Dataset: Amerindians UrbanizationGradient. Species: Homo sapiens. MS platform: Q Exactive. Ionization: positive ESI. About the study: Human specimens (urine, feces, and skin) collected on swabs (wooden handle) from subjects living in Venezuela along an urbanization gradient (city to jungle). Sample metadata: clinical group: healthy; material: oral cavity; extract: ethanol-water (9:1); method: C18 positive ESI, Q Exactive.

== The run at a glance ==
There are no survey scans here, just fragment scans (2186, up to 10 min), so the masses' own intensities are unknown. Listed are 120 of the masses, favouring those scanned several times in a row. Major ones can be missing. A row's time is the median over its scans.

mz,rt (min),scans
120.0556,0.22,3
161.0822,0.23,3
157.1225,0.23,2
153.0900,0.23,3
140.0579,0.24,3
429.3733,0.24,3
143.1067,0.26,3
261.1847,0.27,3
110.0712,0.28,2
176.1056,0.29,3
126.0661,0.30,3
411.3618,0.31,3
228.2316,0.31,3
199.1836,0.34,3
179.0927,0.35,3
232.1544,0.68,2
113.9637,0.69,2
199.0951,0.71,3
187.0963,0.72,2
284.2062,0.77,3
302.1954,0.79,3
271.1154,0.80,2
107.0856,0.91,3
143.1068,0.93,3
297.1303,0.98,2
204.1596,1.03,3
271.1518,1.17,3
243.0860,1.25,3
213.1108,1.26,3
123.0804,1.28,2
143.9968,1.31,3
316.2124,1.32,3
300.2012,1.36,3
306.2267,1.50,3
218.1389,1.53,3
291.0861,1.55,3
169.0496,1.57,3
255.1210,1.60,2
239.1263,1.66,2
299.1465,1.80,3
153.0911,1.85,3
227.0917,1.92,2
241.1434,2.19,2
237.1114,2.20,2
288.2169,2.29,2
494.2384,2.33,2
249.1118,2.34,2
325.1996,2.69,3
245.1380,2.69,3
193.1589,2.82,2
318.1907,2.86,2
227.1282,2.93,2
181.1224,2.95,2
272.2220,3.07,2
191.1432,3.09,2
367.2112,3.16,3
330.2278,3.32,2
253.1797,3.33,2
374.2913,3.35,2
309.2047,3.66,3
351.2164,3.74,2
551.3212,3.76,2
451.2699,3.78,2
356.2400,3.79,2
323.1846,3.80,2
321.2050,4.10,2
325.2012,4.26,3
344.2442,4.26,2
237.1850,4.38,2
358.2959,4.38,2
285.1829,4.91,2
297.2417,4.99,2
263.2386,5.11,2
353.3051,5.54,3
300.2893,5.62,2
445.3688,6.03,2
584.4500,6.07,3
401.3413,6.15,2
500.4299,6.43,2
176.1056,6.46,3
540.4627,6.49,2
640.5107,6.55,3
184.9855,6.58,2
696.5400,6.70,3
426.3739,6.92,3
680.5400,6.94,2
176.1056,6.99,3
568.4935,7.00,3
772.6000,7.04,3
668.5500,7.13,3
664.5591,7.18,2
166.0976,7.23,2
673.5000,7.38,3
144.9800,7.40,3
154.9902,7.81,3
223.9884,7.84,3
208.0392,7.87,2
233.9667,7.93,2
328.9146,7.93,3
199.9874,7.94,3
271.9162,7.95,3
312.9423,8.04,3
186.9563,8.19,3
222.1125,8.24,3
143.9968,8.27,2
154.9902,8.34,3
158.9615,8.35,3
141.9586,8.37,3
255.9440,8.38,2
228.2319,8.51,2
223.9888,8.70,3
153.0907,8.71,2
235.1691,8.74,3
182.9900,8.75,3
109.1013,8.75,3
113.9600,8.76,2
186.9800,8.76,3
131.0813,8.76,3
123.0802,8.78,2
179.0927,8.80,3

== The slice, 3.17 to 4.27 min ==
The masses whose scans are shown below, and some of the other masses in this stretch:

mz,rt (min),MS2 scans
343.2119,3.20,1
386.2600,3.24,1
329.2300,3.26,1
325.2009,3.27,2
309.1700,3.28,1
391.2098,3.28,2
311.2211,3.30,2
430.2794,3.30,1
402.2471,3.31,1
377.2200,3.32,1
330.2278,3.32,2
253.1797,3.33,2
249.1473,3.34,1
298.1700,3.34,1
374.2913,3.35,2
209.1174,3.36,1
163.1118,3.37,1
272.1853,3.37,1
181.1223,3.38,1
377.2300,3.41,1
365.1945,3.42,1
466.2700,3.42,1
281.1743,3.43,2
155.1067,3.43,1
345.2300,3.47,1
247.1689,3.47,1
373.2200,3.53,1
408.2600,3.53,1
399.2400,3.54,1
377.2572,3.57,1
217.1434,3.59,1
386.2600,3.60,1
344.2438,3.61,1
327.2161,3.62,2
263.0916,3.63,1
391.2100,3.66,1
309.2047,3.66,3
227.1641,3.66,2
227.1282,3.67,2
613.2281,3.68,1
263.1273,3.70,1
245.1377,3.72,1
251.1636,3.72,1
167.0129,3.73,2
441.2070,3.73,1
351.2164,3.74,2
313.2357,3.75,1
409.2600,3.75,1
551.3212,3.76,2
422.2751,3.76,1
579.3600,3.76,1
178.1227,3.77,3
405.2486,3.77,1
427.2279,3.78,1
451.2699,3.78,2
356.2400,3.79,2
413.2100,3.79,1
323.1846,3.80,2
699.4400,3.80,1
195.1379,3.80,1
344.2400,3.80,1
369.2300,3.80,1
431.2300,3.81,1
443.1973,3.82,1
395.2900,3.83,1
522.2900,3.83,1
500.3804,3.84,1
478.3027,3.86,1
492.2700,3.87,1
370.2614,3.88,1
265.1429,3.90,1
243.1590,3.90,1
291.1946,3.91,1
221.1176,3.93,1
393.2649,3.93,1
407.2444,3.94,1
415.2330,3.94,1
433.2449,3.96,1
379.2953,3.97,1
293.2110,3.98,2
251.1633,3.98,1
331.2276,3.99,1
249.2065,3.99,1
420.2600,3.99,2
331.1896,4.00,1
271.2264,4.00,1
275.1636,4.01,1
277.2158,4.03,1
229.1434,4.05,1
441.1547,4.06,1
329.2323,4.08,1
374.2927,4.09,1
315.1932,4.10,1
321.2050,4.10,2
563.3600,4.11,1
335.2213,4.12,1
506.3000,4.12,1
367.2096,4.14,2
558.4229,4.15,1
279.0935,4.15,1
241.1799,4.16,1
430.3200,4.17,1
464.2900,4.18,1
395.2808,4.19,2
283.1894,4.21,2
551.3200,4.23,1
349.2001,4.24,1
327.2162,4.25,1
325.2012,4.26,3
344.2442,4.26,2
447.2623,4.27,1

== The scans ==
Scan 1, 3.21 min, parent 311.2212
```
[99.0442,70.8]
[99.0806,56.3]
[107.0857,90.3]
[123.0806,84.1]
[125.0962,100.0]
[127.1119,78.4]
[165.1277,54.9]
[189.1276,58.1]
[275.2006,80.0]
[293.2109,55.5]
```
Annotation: Composition C18H31O4+; not identified further. Estimated probability 1.00.
Peak assignments:
99.0442 C5H7O2+
99.0806 C6H11O+
107.0857 C8H11+
127.1119 C8H15O+
165.1277 C11H17O+
275.2006 C18H27O2+
293.2109 C18H29O3+

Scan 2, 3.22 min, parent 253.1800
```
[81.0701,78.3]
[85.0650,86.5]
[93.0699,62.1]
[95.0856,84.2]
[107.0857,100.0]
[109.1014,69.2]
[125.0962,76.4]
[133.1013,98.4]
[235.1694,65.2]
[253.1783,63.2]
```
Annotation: Tentative: 7-methylidene-10-oxo-4-propan-2-ylundec-5-enoic acid (C15H24O3, [M+H]+), C=C(C=CC(CCC(=O)O)C(C)C)CCC(C)=O, or a close isomer. The isomer Walleminone (C=C1CC(O)C(O)C(C)C(=O)CC2C1CC2(C)C) fits about as well. Belongs to Lipids and lipid-like molecules / Fatty Acyls.
Peak assignments:
81.0701 C6H9+
85.0650 C5H9O+
93.0699 C7H9+
95.0856 C7H11+
107.0857 C8H11+
109.1014 C8H13+
235.1694 C15H23O2+
253.1783 precursor

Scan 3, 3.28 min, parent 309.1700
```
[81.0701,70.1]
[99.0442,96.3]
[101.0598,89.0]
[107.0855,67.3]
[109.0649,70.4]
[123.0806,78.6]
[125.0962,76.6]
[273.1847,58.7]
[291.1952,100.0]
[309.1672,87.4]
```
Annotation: Low-mass fragments fit 107.0855 C8H11+, 101.0598 C5H9O2+, 81.0701 C6H9+. No confident formula. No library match.

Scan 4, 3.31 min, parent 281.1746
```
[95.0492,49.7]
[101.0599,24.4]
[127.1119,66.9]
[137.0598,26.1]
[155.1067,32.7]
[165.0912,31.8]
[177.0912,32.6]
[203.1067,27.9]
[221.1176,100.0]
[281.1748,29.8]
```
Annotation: Composition C16H25O4+; not identified further. Estimated probability 0.99.
Peak assignments:
95.0492 C6H7O+
101.0599 C5H9O2+
127.1119 C8H15O+
137.0598 C8H9O2+
155.1067 C9H15O2+
165.0912 C10H13O2+
177.0912 C11H13O2+
203.1067 C13H15O2+
221.1176 C13H17O3+
281.1748 precursor

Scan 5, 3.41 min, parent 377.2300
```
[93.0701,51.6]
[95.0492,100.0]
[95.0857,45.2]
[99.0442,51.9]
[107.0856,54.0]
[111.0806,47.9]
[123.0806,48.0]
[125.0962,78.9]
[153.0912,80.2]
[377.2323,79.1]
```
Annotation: Low-mass fragments fit 107.0856 C8H11+, 95.0857 C7H11+, 93.0701 C7H9+. Tentative formulas, best first: C20H34NaO5+ 0.09. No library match.

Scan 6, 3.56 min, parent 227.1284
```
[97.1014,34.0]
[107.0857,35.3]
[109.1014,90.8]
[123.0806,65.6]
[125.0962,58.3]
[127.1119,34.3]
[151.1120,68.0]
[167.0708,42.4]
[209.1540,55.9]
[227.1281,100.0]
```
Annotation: Composition C12H19O4+; not identified further. Estimated probability 1.00.
Peak assignments:
97.1014 C7H13+
107.0857 C8H11+
109.1014 C8H13+
127.1119 C8H15O+
151.1120 C10H15O+
167.0708 C9H11O3+
227.1281 precursor

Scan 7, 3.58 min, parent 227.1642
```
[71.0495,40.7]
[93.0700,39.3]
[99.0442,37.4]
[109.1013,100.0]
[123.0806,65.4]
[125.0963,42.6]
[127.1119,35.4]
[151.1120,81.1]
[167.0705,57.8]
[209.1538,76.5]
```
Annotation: Composition C13H23O3+; not identified further. Estimated probability 1.00.
Peak assignments:
71.0495 C4H7O+
93.0700 C7H9+
99.0442 C5H7O2+
109.1013 C8H13+
127.1119 C8H15O+
151.1120 C10H15O+
209.1538 C13H21O2+

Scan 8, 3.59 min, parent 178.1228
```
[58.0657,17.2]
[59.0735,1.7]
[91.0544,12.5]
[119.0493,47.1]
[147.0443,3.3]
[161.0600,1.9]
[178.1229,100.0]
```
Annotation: Composition C11H16NO+; not identified further. Estimated probability 1.00.
Peak assignments:
58.0657 C3H8N+
91.0544 C7H7+
119.0493 C8H7O+
178.1229 precursor
Possible structures for C11H16NO [M]+ (probability):
(2-formylphenyl)methyl-trimethylazanium, C[N+](C)(C)Cc1ccccc1C=O (16%)
trimethyl(phenacyl)azanium, C[N+](C)(C)CC(=O)c1ccccc1 (9%)
(3-formylphenyl)methyl-trimethylazanium, C[N+](C)(C)Cc1cccc(C=O)c1 (6%)
none of these (69%)

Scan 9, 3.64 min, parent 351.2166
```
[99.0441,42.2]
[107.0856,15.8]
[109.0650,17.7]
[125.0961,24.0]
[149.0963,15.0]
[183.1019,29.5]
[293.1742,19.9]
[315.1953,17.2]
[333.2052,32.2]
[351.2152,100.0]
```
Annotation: Composition C20H31O5+; not identified further. Estimated probability 1.00.
Peak assignments:
99.0441 C5H7O2+
107.0856 C8H11+
109.0650 C7H9O+
149.0963 C10H13O+
183.1019 C10H15O3+
293.1742 C17H25O4+
315.1953 C20H27O3+
333.2052 C20H29O4+
351.2152 precursor

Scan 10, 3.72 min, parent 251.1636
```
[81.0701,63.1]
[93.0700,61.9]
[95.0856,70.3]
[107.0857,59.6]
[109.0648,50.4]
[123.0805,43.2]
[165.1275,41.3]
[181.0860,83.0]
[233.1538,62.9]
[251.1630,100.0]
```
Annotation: Composition C15H23O3+; not identified further. Estimated probability 1.00.
Peak assignments:
81.0701 C6H9+
93.0700 C7H9+
95.0856 C7H11+
107.0857 C8H11+
109.0648 C7H9O+
165.1275 C11H17O+
181.0860 C10H13O3+
233.1538 C15H21O2+
251.1630 precursor

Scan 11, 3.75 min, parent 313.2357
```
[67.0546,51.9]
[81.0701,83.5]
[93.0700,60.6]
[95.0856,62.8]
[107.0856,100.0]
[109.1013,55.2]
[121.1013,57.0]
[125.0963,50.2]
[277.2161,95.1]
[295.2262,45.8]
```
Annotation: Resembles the [M+H]+ spectrum of FA 18:3;O (m/z 295.2268); the precursor differs by +H2O. That gives C18H33O4+. Probably water added: a hydrated form, or a less dehydrated ion of the same compound; the site is not known. The scaffold is a hypothesis.
Peak assignments:
67.0546 C5H7+
81.0701 C6H9+
93.0700 C7H9+
95.0856 C7H11+
107.0856 C8H11+
109.1013 C8H13+
277.2161 C18H29O2+
295.2262 C18H31O3+

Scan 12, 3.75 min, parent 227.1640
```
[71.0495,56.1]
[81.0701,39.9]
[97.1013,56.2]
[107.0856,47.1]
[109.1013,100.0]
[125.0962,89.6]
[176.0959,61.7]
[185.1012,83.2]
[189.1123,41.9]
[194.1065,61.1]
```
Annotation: Ion C13H23O3+, likely [M+H]+ of C13H22O3; structure open. Estimated probability 0.83.
Peak assignments:
71.0495 C4H7O+
81.0701 C6H9+
97.1013 C7H13+
107.0856 C8H11+
109.1013 C8H13+

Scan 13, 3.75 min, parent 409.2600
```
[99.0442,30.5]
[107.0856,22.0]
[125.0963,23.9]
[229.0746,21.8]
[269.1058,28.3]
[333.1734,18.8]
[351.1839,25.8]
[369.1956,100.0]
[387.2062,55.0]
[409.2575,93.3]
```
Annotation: Low-mass fragments fit 107.0856 C8H11+. No confident formula. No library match.

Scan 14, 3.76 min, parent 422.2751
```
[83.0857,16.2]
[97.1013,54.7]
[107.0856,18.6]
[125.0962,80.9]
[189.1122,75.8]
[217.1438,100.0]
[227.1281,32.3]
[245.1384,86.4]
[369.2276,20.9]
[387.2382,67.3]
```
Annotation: Best ion formula, uncertain: C20H40NO8+.
Peak assignments:
83.0857 C6H11+
97.1013 C7H13+
107.0856 C8H11+
189.1122 C9H17O4+
217.1438 C11H21O4+
227.1281 C12H19O4+
245.1384 C12H21O5+
369.2276 C20H33O6+
387.2382 C20H35O7+

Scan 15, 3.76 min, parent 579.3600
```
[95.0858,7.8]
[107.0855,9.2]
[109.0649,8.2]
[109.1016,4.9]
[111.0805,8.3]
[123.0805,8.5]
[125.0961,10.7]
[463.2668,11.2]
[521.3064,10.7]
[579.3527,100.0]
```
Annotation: Low-mass fragments fit 109.1016 C8H13+, 107.0855 C8H11+, 95.0858 C7H11+. No confident formula. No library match.

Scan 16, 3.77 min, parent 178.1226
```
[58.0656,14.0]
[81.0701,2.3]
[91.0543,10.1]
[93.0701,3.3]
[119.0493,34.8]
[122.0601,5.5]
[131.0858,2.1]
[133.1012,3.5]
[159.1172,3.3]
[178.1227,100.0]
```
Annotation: Composition C11H16NO+; not identified further. Estimated probability 1.00.
Peak assignments:
58.0656 C3H8N+
81.0701 C6H9+
91.0543 C7H7+
93.0701 C7H9+
119.0493 C8H7O+
122.0601 C7H8NO+
131.0858 C10H11+
178.1227 precursor
Possible structures for C11H16NO [M]+ (probability):
(2-formylphenyl)methyl-trimethylazanium, C[N+](C)(C)Cc1ccccc1C=O (16%)
trimethyl(phenacyl)azanium, C[N+](C)(C)CC(=O)c1ccccc1 (9%)
(3-formylphenyl)methyl-trimethylazanium, C[N+](C)(C)Cc1cccc(C=O)c1 (6%)
none of these (69%)

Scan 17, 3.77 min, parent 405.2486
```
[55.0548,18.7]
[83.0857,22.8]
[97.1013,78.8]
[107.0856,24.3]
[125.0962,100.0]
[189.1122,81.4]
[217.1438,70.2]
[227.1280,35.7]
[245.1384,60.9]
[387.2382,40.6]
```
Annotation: Best ion formula, uncertain: C20H37O8+.
Peak assignments:
55.0548 C4H7+
83.0857 C6H11+
97.1013 C7H13+
107.0856 C8H11+
189.1122 C9H17O4+
217.1438 C11H21O4+
227.1280 C12H19O4+
245.1384 C12H21O5+
387.2382 C20H35O7+

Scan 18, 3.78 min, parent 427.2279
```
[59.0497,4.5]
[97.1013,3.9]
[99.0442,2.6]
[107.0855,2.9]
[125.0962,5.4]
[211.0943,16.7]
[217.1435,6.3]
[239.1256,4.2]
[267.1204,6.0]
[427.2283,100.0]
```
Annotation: Best ion formula, uncertain: C20H36NaO8+.
Peak assignments:
59.0497 C3H7O+
97.1013 C7H13+
99.0442 C5H7O2+
107.0855 C8H11+
211.0943 C9H16NaO4+
217.1435 C11H21O4+
239.1256 C11H20NaO4+
267.1204 C12H20NaO5+
427.2283 precursor

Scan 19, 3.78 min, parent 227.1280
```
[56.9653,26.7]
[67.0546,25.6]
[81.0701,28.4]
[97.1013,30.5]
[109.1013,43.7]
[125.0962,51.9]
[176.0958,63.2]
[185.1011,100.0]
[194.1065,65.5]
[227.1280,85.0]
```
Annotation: Ion C12H19O4+, likely [M+H]+ of C12H18O4; structure open. This scan alone may not settle the call. Estimated probability 0.79.
Peak assignments:
67.0546 C5H7+
81.0701 C6H9+
97.1013 C7H13+
109.1013 C8H13+
227.1280 precursor

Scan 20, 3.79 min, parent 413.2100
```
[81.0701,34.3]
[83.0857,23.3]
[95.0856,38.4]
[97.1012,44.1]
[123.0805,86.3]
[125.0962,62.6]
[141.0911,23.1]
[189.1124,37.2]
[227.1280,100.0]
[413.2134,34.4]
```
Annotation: Low-mass fragments fit 97.1012 C7H13+, 95.0856 C7H11+, 83.0857 C6H11+, 81.0701 C6H9+. Tentative formulas, best first: C20H33N2O5S+ 0.26. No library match.

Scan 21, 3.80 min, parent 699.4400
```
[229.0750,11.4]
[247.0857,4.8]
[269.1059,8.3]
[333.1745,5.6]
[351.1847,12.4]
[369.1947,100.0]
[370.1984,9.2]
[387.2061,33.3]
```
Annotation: No confident formula. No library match.

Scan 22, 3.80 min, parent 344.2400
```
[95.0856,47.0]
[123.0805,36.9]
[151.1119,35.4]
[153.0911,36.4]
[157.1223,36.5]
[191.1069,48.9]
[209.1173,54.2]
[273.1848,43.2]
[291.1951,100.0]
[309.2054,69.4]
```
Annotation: Best ion formula, uncertain: C16H35NNaO5+. Another ion of the same compound would help confirm this. Estimated probability 0.80.
Peak assignments:
95.0856 C7H11+
151.1119 C10H15O+
153.0911 C9H13O2+
157.1223 C9H17O2+

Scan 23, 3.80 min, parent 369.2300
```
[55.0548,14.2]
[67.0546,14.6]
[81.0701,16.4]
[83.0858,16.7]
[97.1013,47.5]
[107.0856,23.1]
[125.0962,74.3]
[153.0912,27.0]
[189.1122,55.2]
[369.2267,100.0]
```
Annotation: Composition C20H33O6+; not identified further. Estimated probability 0.98.
Peak assignments:
55.0548 C4H7+
67.0546 C5H7+
81.0701 C6H9+
83.0858 C6H11+
97.1013 C7H13+
107.0856 C8H11+
153.0912 C9H13O2+
189.1122 C9H17O4+
369.2267 precursor

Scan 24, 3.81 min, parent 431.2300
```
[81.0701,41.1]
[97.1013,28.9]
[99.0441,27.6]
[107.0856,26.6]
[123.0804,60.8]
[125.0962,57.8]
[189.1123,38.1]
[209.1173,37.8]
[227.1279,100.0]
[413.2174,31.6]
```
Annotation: Best ion formula, uncertain: C21H35O9+.
Peak assignments:
81.0701 C6H9+
97.1013 C7H13+
99.0441 C5H7O2+
107.0856 C8H11+
189.1123 C9H17O4+
209.1173 C12H17O3+
227.1279 C12H19O4+
413.2174 C21H33O8+

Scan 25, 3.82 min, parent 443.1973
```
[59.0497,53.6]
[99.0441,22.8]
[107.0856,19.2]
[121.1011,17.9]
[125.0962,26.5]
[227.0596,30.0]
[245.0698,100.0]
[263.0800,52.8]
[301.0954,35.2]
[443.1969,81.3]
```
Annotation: Low-mass fragments fit 107.0856 C8H11+, 59.0497 C3H7O+. No confident formula. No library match.

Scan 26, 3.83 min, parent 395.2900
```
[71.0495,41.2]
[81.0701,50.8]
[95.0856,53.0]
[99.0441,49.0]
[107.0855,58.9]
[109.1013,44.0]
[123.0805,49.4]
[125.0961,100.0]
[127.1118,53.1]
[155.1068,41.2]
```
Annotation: Best ion formula, uncertain: C22H39N2O4+. This scan alone may not settle the call. Estimated probability 0.69.
Peak assignments:
71.0495 C4H7O+
81.0701 C6H9+
95.0856 C7H11+
99.0441 C5H7O2+
107.0855 C8H11+
109.1013 C8H13+
127.1118 C8H15O+
155.1068 C9H15O2+

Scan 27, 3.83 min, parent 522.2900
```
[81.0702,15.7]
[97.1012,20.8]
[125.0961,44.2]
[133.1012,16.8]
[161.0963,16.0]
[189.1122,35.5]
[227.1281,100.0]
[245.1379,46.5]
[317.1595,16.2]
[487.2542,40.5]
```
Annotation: Best ion formula, uncertain: C24H44NO11+.
Peak assignments:
81.0702 C6H9+
97.1012 C7H13+
161.0963 C11H13O+
189.1122 C9H17O4+
227.1281 C12H19O4+
245.1379 C12H21O5+
317.1595 C15H25O7+
487.2542 C24H39O10+

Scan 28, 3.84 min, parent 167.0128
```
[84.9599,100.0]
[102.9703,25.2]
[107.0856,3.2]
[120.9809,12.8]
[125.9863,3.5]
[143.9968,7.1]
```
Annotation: Likely inorganic or metal-containing ion. Estimated probability 0.80.

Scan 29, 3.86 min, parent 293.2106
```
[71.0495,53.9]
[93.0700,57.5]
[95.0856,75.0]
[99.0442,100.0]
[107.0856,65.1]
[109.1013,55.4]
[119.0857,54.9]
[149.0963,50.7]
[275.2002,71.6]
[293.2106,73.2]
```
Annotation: Composition C18H29O3+; not identified further. Estimated probability 1.00. Likely class: Fatty Acyls.
Peak assignments:
71.0495 C4H7O+
93.0700 C7H9+
95.0856 C7H11+
99.0442 C5H7O2+
107.0856 C8H11+
109.1013 C8H13+
119.0857 C9H11+
149.0963 C10H13O+
275.2002 C18H27O2+
293.2106 precursor

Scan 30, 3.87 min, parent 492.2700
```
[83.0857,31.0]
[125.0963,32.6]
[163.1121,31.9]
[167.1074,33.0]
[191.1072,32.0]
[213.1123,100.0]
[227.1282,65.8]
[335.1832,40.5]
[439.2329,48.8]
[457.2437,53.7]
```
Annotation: Low-mass fragments fit 163.1121 C11H15O+, 83.0857 C6H11+. No confident formula. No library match.

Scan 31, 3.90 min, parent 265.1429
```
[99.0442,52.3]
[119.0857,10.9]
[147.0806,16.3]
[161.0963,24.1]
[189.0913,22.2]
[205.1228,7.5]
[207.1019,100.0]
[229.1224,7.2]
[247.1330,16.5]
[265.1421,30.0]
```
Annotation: Composition C15H21O4+; not identified further. Estimated probability 1.00.
Peak assignments:
99.0442 C5H7O2+
119.0857 C9H11+
147.0806 C10H11O+
161.0963 C11H13O+
189.0913 C12H13O2+
205.1228 C13H17O2+
207.1019 C12H15O3+
229.1224 C15H17O2+
247.1330 C15H19O3+
265.1421 precursor

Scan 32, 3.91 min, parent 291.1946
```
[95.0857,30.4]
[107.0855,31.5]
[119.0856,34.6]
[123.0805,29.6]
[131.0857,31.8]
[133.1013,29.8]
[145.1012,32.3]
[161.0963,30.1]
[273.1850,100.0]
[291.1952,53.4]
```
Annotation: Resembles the [M+H-2H2O]+ spectrum of FA 18:2;O3 (m/z 293.2111); the precursor differs by -H2. That gives C18H27O3+. The formula is firmer than the structure.
Peak assignments:
95.0857 C7H11+
107.0855 C8H11+
119.0856 C9H11+
131.0857 C10H11+
145.1012 C11H13+
161.0963 C11H13O+
273.1850 C18H25O2+
291.1952 precursor

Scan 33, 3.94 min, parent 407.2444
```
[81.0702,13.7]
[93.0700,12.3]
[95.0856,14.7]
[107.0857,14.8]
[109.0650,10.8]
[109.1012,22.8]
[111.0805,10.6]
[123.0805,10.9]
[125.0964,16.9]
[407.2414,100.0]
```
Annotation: Tentative formulas, best first: C23H35O6+ 0.59; C24H31N4O2+ 0.35. Top candidate: [M+H]+ of C23H34O6. Under C23H35O6+: fragment formulas: 111.0805 C7H11O+, 109.1012 C8H13+, 109.0650 C7H9O+, 107.0857 C8H11+, 95.0856 C7H11+, 93.0700 C7H9+, 81.0702 C6H9+. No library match.

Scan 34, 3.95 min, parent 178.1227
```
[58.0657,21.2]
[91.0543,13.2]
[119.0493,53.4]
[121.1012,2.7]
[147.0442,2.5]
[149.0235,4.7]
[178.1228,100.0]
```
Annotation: Composition C11H16NO+; not identified further. Estimated probability 1.00.
Peak assignments:
58.0657 C3H8N+
91.0543 C7H7+
119.0493 C8H7O+
178.1228 precursor
Possible structures for C11H16NO [M]+ (probability):
(2-formylphenyl)methyl-trimethylazanium, C[N+](C)(C)Cc1ccccc1C=O (16%)
trimethyl(phenacyl)azanium, C[N+](C)(C)CC(=O)c1ccccc1 (9%)
(3-formylphenyl)methyl-trimethylazanium, C[N+](C)(C)Cc1cccc(C=O)c1 (6%)
none of these (69%)

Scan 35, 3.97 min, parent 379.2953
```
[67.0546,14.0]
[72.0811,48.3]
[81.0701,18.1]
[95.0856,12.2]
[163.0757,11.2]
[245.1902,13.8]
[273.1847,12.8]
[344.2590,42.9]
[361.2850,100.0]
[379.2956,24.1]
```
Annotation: Ion C22H39N2O3+, likely [M+H]+ of C22H38N2O3; structure open. Estimated probability 0.70.
Peak assignments:
67.0546 C5H7+
72.0811 C4H10N+
81.0701 C6H9+
95.0856 C7H11+
163.0757 C10H11O2+
245.1902 C17H25O+
344.2590 C22H34NO2+
361.2850 C22H37N2O2+
379.2956 precursor

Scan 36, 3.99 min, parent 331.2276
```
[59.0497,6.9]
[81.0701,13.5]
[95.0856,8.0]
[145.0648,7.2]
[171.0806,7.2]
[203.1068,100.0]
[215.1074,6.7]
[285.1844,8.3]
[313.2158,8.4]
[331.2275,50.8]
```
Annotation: Composition C21H31O3+; not identified further. Estimated probability 1.00.
Peak assignments:
59.0497 C3H7O+
81.0701 C6H9+
95.0856 C7H11+
145.0648 C10H9O+
171.0806 C12H11O+
203.1068 C13H15O2+
215.1074 C14H15O2+
285.1844 C19H25O2+
313.2158 C21H29O2+
331.2275 precursor

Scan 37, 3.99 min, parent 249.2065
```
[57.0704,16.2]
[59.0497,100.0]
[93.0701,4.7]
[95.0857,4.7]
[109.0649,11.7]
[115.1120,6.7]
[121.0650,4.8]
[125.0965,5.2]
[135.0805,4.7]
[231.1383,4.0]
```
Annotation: Ion C13H29O4+, likely [M+H]+ of C13H28O4; structure open. Estimated probability 0.98. Likely class: Organooxygen compounds.
Peak assignments:
57.0704 C4H9+
59.0497 C3H7O+
93.0701 C7H9+
95.0857 C7H11+
109.0649 C7H9O+
115.1120 C7H15O+

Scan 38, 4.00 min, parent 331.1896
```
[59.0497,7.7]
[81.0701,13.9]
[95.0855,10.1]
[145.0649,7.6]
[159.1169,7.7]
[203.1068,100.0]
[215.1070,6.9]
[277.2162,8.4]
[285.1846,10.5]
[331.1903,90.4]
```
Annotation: Composition C20H27O4+; not identified further. Estimated probability 1.00. Likely class: Prenol lipids.
Peak assignments:
59.0497 C3H7O+
81.0701 C6H9+
95.0855 C7H11+
145.0649 C10H9O+
159.1169 C12H15+
203.1068 C13H15O2+
215.1070 C14H15O2+
285.1846 C19H25O2+
331.1903 precursor

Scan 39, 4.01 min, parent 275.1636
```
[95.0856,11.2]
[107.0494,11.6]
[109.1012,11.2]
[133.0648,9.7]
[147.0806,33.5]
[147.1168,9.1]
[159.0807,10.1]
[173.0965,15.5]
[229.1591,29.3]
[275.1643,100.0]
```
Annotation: Ion C17H23O3+, likely [M+H]+ of C17H22O3; structure open. Estimated probability 0.95.
Peak assignments:
95.0856 C7H11+
107.0494 C7H7O+
109.1012 C8H13+
133.0648 C9H9O+
147.0806 C10H11O+
147.1168 C11H15+
159.0807 C11H11O+
173.0965 C12H13O+
229.1591 C16H21O+
275.1643 precursor
Possible structures for C17H22O3 [M+H]+ (probability):
Podocarpic acid, CC1(C(=O)O)CCCC2(C)c3cc(O)ccc3CCC12 (48%)
CC1(C(=O)O)CCCC2(C)C3C=CC(=O)C=C3CCC12 (in silico) (3%)
none of these (49%)

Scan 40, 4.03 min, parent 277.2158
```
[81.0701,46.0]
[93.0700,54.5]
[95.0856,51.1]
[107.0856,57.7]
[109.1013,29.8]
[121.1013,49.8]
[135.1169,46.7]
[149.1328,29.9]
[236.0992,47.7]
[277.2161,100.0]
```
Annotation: Composition C18H29O2+; not identified further. Estimated probability 1.00.
Peak assignments:
81.0701 C6H9+
93.0700 C7H9+
95.0856 C7H11+
107.0856 C8H11+
109.1013 C8H13+
149.1328 C11H17+
277.2161 precursor

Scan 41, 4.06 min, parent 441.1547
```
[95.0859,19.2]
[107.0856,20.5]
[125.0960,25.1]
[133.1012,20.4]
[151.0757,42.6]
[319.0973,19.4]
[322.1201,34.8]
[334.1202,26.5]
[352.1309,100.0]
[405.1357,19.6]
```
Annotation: Best ion formula, uncertain: C24H25O8+. Estimated probability 0.56.
Peak assignments:
95.0859 C7H11+
107.0856 C8H11+
151.0757 C9H11O2+
319.0973 C20H15O4+
322.1201 C20H18O4+•
334.1202 C21H18O4+•
352.1309 C21H20O5+•
405.1357 C24H21O6+

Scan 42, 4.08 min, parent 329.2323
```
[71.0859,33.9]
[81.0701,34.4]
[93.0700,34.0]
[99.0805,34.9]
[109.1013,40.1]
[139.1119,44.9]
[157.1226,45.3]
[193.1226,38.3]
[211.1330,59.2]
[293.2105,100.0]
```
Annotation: Ion C18H33O5+, likely [M+H]+ of C18H32O5; structure open. Estimated probability 0.83.
Peak assignments:
71.0859 C5H11+
81.0701 C6H9+
93.0700 C7H9+
99.0805 C6H11O+
109.1013 C8H13+
139.1119 C9H15O+
157.1226 C9H17O2+
211.1330 C12H19O3+
293.2105 C18H29O3+

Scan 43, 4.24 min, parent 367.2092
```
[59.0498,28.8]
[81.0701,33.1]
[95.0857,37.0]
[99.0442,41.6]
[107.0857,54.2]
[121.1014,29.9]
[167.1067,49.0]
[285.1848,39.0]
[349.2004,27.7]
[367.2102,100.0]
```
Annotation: Composition C20H31O6+; not identified further. Another ion of the same compound would help confirm this. Estimated probability 0.91.
Peak assignments:
59.0498 C3H7O+
81.0701 C6H9+
95.0857 C7H11+
99.0442 C5H7O2+
107.0857 C8H11+
167.1067 C10H15O2+
285.1848 C19H25O2+
349.2004 C20H29O5+
367.2102 precursor

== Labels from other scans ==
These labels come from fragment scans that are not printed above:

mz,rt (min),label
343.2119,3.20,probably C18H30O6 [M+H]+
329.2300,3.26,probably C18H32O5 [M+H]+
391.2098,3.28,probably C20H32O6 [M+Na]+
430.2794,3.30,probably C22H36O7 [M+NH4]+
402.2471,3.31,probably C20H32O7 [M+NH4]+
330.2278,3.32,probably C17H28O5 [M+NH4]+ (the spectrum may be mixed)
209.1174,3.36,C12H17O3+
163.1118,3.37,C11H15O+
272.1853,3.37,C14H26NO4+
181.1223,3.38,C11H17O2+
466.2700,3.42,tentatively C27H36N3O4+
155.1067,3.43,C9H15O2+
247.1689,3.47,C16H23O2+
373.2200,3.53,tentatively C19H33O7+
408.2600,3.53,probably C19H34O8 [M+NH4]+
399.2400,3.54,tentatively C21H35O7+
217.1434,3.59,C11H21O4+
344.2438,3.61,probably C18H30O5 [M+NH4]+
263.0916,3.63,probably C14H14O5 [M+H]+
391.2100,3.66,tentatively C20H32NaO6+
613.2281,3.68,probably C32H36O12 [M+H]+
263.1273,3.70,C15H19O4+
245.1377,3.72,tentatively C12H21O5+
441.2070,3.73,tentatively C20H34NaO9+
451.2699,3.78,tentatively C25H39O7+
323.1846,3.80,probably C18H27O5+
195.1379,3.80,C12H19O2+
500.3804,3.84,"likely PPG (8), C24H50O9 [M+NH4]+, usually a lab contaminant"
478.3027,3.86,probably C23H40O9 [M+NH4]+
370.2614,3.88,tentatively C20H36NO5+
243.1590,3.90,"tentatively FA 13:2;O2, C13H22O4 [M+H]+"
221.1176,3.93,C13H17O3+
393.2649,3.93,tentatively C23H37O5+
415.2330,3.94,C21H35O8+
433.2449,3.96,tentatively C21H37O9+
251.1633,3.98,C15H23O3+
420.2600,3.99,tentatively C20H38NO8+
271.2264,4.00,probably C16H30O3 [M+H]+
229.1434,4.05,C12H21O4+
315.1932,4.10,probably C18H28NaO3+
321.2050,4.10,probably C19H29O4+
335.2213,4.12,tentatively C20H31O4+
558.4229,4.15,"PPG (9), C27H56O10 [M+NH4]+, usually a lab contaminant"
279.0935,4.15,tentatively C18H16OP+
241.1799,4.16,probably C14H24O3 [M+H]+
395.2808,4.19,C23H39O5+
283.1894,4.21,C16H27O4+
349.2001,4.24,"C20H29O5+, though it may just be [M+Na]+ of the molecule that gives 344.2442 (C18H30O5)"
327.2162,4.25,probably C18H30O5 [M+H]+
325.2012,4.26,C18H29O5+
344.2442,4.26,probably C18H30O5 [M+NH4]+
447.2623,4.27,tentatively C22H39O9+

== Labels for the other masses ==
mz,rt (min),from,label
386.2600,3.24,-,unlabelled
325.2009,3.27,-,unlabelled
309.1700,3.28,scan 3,unlabelled
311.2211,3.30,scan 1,C18H31O4+
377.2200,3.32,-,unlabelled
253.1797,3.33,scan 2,"tentatively 7-methylidene-10-oxo-4-propan-2-ylundec-5-enoic acid or an isomer, C15H24O3 [M+H]+"
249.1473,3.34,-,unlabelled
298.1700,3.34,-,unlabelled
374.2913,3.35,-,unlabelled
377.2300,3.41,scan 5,unlabelled
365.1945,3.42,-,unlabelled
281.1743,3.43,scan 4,C16H25O4+
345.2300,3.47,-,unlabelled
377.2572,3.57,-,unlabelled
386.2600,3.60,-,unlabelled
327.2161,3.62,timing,probably [M+H]+ of the molecule that gives 344.2438 (C18H30O5)
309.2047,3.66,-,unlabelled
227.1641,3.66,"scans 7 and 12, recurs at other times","probably C13H22O3 [M+H]+ (perhaps background, or a peak's tail)"
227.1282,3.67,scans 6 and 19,probably C12H18O4 [M+H]+
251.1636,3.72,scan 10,C15H23O3+
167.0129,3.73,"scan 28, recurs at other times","probably an inorganic or metal-containing ion (perhaps background, or a peak's tail)"
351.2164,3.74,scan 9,C20H31O5+
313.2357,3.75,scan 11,C18H33O4+
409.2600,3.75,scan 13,unlabelled
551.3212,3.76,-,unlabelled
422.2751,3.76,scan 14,tentatively C20H40NO8+
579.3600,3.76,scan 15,unlabelled
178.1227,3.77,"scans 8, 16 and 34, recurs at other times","C11H16NO+ (perhaps background, or a peak's tail)"
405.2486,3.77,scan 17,tentatively C20H37O8+
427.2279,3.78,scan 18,tentatively C20H36NaO8+
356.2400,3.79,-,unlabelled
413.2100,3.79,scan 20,unlabelled
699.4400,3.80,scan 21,unlabelled
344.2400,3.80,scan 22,tentatively C16H35NNaO5+
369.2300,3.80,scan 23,C20H33O6+
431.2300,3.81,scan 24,tentatively C21H35O9+
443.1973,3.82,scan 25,unlabelled
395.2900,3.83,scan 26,tentatively C22H39N2O4+
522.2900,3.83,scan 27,tentatively C24H44NO11+
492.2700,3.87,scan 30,unlabelled
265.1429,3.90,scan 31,C15H21O4+
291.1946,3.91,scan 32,C18H27O3+
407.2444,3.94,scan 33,unlabelled
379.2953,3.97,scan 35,probably C22H38N2O3 [M+H]+
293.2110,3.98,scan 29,C18H29O3+
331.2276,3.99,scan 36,C21H31O3+
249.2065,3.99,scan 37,probably C13H28O4 [M+H]+
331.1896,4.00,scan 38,C20H27O4+
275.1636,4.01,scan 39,probably C17H22O3 [M+H]+
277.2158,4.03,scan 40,C18H29O2+
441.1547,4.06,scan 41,tentatively C24H25O8+
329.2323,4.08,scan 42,probably C18H32O5 [M+H]+
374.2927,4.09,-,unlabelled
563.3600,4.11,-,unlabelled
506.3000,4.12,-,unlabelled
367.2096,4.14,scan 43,probably C20H31O6+
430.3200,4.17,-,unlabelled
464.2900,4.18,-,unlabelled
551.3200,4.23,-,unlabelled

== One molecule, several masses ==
- At 3.61 min, 2 masses probably come from one molecule, C18H30O5: 344.2438 [M+NH4]+ and 327.2161 [M+H]+.